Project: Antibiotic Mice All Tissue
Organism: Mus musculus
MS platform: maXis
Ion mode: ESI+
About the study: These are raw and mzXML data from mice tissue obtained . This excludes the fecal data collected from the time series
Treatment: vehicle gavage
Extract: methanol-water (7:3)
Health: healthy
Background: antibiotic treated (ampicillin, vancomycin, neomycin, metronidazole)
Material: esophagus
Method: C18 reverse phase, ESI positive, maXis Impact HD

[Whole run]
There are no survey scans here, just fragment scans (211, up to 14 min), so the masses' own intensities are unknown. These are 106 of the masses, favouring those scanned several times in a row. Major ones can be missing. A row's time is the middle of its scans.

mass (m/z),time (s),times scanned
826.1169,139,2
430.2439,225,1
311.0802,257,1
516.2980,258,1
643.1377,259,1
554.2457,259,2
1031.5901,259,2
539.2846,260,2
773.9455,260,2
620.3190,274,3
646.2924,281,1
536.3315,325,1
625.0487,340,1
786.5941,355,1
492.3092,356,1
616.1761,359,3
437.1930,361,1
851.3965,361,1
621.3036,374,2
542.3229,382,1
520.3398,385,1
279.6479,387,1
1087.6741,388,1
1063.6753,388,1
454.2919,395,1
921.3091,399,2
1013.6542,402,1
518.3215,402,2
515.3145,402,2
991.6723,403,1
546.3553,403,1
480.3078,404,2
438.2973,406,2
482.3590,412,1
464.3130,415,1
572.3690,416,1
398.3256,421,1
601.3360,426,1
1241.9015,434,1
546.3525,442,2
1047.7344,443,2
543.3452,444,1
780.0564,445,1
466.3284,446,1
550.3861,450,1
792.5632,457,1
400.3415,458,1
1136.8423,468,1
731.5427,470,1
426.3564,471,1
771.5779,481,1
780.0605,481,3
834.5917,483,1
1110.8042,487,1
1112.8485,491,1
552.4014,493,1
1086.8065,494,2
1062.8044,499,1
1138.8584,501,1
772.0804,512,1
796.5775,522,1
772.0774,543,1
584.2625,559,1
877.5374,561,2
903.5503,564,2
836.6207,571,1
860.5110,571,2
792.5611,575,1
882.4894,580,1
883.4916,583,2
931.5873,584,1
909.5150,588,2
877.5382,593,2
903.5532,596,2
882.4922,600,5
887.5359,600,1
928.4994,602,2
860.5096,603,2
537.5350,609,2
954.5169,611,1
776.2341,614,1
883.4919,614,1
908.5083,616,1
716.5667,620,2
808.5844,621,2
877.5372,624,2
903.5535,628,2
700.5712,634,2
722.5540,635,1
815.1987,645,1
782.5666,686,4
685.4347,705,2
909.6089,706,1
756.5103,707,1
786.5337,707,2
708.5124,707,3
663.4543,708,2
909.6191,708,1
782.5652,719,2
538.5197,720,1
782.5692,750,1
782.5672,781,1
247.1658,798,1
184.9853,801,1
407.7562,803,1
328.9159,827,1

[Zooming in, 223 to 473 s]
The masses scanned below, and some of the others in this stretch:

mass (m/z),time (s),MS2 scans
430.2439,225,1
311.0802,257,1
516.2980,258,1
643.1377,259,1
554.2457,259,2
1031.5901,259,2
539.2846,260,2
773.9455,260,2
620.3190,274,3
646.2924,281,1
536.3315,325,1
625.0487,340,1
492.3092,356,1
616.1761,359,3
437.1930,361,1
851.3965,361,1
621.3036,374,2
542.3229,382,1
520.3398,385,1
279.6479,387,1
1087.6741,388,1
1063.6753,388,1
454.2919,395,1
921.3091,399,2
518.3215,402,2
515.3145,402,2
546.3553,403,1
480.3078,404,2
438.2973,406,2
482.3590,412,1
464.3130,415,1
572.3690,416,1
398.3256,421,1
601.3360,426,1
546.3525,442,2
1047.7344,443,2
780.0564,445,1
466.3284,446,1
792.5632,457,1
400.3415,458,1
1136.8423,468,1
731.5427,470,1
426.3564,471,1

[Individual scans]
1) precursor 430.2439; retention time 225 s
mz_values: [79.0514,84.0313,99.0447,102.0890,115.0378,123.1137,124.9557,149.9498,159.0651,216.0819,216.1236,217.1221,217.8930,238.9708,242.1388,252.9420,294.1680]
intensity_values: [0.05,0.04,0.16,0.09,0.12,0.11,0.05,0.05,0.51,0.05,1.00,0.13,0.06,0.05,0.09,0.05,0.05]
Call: Best ion formula, uncertain: C21H36NO8+. This scan alone may not settle the call.
Peak formulas, by exact mass:
- 99.0447: C5H7O2+
- 115.0378: C5H7O3+
- 159.0651: C7H11O4+
- 216.1236: C10H18NO4+
- 217.1221: C14H17O2+
- 242.1388: C12H20NO4+
- 294.1680: C16H24NO4+

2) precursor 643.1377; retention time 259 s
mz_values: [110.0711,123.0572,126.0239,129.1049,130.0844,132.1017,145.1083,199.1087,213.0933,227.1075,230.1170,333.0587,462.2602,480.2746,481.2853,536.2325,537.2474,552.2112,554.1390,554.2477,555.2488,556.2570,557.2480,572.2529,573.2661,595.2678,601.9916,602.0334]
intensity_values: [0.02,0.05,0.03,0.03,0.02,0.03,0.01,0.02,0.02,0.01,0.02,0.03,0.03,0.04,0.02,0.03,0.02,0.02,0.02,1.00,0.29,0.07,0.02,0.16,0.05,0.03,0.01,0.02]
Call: Best ion formula, uncertain: C24H28N8NaO8S2+. This scan alone may not settle the call. Much of the strong signal is not assigned to this ion.

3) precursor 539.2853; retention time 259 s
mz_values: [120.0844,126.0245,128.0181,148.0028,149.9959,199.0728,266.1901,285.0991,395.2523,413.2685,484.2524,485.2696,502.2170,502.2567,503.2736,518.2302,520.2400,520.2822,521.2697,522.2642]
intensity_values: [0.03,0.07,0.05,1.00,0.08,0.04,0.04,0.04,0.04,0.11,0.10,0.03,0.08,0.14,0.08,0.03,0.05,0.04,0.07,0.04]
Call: Best ion formula, uncertain: C26H45NNaO7S+. The selected precursor is its M+1 isotope peak.

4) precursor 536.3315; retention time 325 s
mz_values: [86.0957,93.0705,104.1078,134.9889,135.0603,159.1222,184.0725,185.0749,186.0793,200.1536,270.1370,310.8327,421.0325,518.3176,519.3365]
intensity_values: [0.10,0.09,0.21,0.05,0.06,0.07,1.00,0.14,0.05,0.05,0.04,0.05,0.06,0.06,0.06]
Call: Best ion formula, uncertain: C26H51NO8P+. This scan alone may not settle the call.
Peak formulas, by exact mass:
- 86.0957: C5H12N+
- 93.0705: C7H9+

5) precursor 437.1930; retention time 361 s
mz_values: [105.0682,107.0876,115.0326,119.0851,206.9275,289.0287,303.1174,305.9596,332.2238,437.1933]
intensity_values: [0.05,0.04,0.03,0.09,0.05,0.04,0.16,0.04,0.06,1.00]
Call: Composition C24H30NaO6+; not identified further. Another ion of the same compound would help confirm this.

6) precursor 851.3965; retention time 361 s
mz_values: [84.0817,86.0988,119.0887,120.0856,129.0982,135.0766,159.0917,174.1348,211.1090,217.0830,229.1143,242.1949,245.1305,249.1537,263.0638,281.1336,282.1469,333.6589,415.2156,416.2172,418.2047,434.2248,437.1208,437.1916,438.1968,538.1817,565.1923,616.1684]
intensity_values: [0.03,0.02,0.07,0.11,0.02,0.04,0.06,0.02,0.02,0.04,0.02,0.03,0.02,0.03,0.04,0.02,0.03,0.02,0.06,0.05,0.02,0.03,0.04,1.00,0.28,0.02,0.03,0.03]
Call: Best ion formula, uncertain: C48H60NaO12+. This scan alone may not settle the call.
Peak formulas, by exact mass:
- 217.0830: C11H14NaO3+
- 415.2156: C17H35O11+
- 437.1916: C24H30NaO6+

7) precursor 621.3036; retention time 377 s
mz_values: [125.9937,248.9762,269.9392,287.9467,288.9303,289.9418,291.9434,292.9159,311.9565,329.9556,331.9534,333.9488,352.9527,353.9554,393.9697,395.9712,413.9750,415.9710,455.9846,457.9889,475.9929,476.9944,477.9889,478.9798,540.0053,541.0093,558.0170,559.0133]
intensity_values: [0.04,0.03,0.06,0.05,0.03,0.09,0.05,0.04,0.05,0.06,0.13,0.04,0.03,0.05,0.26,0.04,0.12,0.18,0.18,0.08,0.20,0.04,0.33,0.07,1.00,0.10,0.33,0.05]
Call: Composition C29H50O12P+; not identified further. This scan alone may not settle the call. Much of the strong signal is not assigned to this ion.

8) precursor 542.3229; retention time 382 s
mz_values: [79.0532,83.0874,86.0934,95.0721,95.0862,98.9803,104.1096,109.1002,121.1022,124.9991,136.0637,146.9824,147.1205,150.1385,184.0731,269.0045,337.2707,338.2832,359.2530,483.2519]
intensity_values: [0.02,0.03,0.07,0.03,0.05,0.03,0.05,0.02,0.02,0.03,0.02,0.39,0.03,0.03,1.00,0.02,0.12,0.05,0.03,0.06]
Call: Best ion formula, uncertain: C26H50NNaO7P+.
Peak formulas, by exact mass:
- 95.0862: C7H11+
- 337.2707: C19H38NaO3+
- 338.2832: C24H36N+

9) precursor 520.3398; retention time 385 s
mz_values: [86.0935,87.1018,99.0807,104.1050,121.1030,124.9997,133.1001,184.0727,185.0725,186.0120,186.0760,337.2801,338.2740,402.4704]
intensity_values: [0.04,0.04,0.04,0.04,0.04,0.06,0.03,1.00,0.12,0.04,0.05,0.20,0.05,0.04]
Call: C26H51NO7P+; most likely C26H50NO7P as [M+H]+. No structure assigned.
Peak formulas, by exact mass:
- 99.0807: C6H11O+
- 124.9997: C2H6O4P+

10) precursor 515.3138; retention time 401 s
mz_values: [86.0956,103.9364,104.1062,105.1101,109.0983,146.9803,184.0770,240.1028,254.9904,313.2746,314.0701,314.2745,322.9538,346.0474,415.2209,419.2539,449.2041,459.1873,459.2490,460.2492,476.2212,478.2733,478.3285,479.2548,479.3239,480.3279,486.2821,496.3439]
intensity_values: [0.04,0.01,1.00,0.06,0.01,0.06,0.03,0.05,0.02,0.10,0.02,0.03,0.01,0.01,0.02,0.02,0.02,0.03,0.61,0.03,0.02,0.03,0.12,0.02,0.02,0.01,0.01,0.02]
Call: By mass alone: 104.1062 C5H14NO+. Commonly read as 104.1062 (choline), though other structures fit. Candidate ion formulas, none certain: C26H47N2O6S+ 0.14.

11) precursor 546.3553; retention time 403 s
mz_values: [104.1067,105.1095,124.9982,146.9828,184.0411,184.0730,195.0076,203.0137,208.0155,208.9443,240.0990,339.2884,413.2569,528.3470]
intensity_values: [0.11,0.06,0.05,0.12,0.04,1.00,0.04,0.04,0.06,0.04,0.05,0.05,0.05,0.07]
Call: Tentatively the lipid LPC 20:3 (C28H52NO7P, [M+H]+).
Peak formulas, by exact mass:
- 104.1067: C5H14NO+
- 146.9828: C4H4O4P+
- 208.0155: C9H7NO3P+
- 240.0990: C8H19NO5P+
- 339.2884: C21H39O3+

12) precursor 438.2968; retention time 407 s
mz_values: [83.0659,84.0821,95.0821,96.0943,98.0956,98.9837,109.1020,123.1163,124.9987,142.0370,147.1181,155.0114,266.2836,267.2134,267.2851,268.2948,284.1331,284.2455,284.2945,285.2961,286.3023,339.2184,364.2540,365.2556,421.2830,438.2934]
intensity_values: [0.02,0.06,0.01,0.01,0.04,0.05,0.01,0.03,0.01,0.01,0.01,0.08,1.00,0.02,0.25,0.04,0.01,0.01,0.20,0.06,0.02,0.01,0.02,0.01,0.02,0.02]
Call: Tentatively the lipid LPE O-16:1 (C21H44NO6P, [M+H]+). This scan alone may not settle the call.
Peak formulas, by exact mass:
- 98.9837: H4O4P+
- 266.2836: C18H36N+
- 284.2945: C18H38NO+
- 438.2934: C21H45NO6P+ precursor

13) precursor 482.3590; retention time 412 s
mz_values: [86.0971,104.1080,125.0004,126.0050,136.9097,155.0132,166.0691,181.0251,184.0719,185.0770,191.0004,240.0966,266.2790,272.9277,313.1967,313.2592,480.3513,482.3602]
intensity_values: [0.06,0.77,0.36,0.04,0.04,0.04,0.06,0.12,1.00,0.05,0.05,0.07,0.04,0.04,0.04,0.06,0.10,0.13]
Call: Probably LPC O-16:0, C24H52NO6P, as [M+H]+. This scan alone may not settle the call.
Peak formulas, by exact mass:
- 86.0971: C5H12N+
- 125.0004: C2H6O4P+
- 181.0251: C5H10O5P+
- 482.3602: C24H53NO6P+ precursor

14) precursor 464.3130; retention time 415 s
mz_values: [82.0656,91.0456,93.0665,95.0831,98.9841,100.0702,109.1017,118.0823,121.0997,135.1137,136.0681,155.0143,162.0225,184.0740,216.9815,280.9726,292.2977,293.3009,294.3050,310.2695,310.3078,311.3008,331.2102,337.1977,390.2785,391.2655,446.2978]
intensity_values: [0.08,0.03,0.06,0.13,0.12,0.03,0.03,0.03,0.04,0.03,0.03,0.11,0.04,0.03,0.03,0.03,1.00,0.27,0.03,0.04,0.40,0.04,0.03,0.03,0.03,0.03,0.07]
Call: Tentatively the lipid LPE O-18:2 (C23H46NO6P, [M+H]+). This scan alone may not settle the call.
Peak formulas, by exact mass:
- 82.0656: C5H8N+
- 98.9841: H4O4P+
- 292.2977: C20H38N+

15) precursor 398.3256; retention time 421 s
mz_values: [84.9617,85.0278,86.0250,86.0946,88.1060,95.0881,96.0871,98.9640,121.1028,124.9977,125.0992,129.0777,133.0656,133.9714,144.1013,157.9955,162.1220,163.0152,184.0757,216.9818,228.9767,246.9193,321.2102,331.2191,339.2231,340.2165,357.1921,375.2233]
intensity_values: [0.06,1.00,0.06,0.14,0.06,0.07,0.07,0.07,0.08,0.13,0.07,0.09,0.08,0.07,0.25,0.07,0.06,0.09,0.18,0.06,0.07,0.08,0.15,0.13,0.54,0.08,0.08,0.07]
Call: Composition C23H44NO4+; not identified further.

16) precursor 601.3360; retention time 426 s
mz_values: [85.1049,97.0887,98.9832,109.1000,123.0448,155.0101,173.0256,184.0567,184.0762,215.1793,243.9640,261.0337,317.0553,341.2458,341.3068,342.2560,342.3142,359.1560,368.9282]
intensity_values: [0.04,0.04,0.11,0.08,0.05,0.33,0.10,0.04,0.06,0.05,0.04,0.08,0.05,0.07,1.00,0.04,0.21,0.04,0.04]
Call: Best ion formula, uncertain: C27H54O12P+. This scan alone may not settle the call.

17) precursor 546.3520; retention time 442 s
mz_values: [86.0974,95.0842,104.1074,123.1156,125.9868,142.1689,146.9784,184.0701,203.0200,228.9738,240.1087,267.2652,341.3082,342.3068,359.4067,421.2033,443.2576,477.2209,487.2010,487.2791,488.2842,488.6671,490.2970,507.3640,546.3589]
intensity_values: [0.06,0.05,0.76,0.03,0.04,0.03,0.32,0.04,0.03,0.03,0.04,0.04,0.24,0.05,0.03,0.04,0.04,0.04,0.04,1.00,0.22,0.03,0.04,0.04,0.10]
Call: LPC 18:0, C26H54NO7P, [M+Na]+ (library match). Branching and the place of the chain on the backbone are not determined.
Peak formulas, by exact mass:
- 104.1074: C5H14NO+
- 341.3082: C24H39N+•
- 487.2791: C23H45NaO7P+

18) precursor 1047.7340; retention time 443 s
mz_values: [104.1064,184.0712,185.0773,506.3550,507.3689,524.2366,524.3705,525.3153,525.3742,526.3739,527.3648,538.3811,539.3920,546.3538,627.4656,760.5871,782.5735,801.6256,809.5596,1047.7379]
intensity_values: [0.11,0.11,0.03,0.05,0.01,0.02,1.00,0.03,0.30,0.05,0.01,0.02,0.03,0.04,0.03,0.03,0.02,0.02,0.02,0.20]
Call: Comes out with scan 17, and together they fit one molecule, C26H54NO7P, as [M+Na]+ there and [2M+H]+ here. The ion is then C52H109N2O14P2+.

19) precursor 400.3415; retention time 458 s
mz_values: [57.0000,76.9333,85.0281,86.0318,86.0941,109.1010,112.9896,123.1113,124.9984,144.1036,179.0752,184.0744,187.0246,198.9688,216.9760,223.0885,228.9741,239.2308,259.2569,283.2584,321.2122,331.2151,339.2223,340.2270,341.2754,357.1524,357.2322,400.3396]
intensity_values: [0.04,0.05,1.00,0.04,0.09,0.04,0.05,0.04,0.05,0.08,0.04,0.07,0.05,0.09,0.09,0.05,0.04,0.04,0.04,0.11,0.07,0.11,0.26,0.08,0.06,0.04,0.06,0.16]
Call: Composition C23H46NO4+; not identified further. This scan alone may not settle the call.
Peak formulas, by exact mass:
- 85.0281: C4H5O2+
- 109.1010: C8H13+
- 400.3396: C23H46NO4+ precursor

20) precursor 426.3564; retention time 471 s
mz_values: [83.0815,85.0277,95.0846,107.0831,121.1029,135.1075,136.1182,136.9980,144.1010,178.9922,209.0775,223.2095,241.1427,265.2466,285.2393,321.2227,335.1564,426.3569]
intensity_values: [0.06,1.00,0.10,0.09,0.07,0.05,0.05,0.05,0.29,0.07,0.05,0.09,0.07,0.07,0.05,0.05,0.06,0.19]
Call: Composition C25H48NO4+; not identified further. This scan alone may not settle the call.
Peak formulas, by exact mass:
- 85.0277: C4H5O2+
- 95.0846: C7H11+
- 144.1010: C7H14NO2+
- 241.1427: C13H21O4+
- 426.3569: C25H48NO4+ precursor

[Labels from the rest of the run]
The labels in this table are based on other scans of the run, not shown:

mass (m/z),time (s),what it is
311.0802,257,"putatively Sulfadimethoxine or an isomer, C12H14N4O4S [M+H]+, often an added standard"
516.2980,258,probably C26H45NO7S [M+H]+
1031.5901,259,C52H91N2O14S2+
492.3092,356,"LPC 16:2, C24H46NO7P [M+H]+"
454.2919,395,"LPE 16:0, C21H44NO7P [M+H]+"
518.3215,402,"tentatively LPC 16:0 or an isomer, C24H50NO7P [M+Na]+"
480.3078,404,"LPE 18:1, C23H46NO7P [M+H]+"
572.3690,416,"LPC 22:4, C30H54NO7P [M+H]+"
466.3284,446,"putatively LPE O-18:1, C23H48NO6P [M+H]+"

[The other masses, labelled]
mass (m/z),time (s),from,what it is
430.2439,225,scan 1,tentatively C21H36NO8+
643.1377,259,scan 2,tentatively C24H28N8NaO8S2+ (the spectrum may be mixed)
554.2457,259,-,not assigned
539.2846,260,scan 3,perhaps an isotope peak of C26H45NNaO7S+
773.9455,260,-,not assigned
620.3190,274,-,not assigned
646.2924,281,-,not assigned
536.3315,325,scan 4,tentatively C26H51NO8P+
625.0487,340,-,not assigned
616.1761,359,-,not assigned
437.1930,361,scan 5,probably C24H30NaO6+
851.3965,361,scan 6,tentatively C48H60NaO12+
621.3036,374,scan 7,probably C29H50O12P+ (the spectrum may be mixed)
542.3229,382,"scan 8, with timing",probably [M+Na]+ of the molecule that gives 520.3398 (C26H50NO7P)
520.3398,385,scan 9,probably C26H50NO7P [M+H]+
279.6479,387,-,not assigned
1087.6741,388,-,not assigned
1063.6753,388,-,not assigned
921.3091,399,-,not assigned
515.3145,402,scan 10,not assigned
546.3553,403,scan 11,"tentatively LPC 20:3, C28H52NO7P [M+H]+"
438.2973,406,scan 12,"tentatively LPE O-16:1, C21H44NO6P [M+H]+"
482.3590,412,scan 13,"likely LPC O-16:0, C24H52NO6P [M+H]+"
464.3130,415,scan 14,"tentatively LPE O-18:2, C23H46NO6P [M+H]+"
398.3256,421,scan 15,probably C23H44NO4+
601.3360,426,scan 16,tentatively C27H54O12P+
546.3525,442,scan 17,"putatively LPC 18:0, C26H54NO7P [M+Na]+"
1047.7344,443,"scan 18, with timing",probably [2M+H]+ of the molecule that gives 546.3525 (putatively LPC 18:0)
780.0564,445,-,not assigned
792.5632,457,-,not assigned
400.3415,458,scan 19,probably C23H46NO4+
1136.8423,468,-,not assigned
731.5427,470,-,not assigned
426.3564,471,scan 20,probably C25H48NO4+

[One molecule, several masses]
- At 385 s, 2 masses probably come from one molecule, C26H50NO7P: 520.3398 [M+H]+ and 542.3229 [M+Na]+.
- At 442 s, 2 masses probably come from one molecule, putatively LPC 18:0 (C26H54NO7P): 546.3525 [M+Na]+ and 1047.7344 [2M+H]+.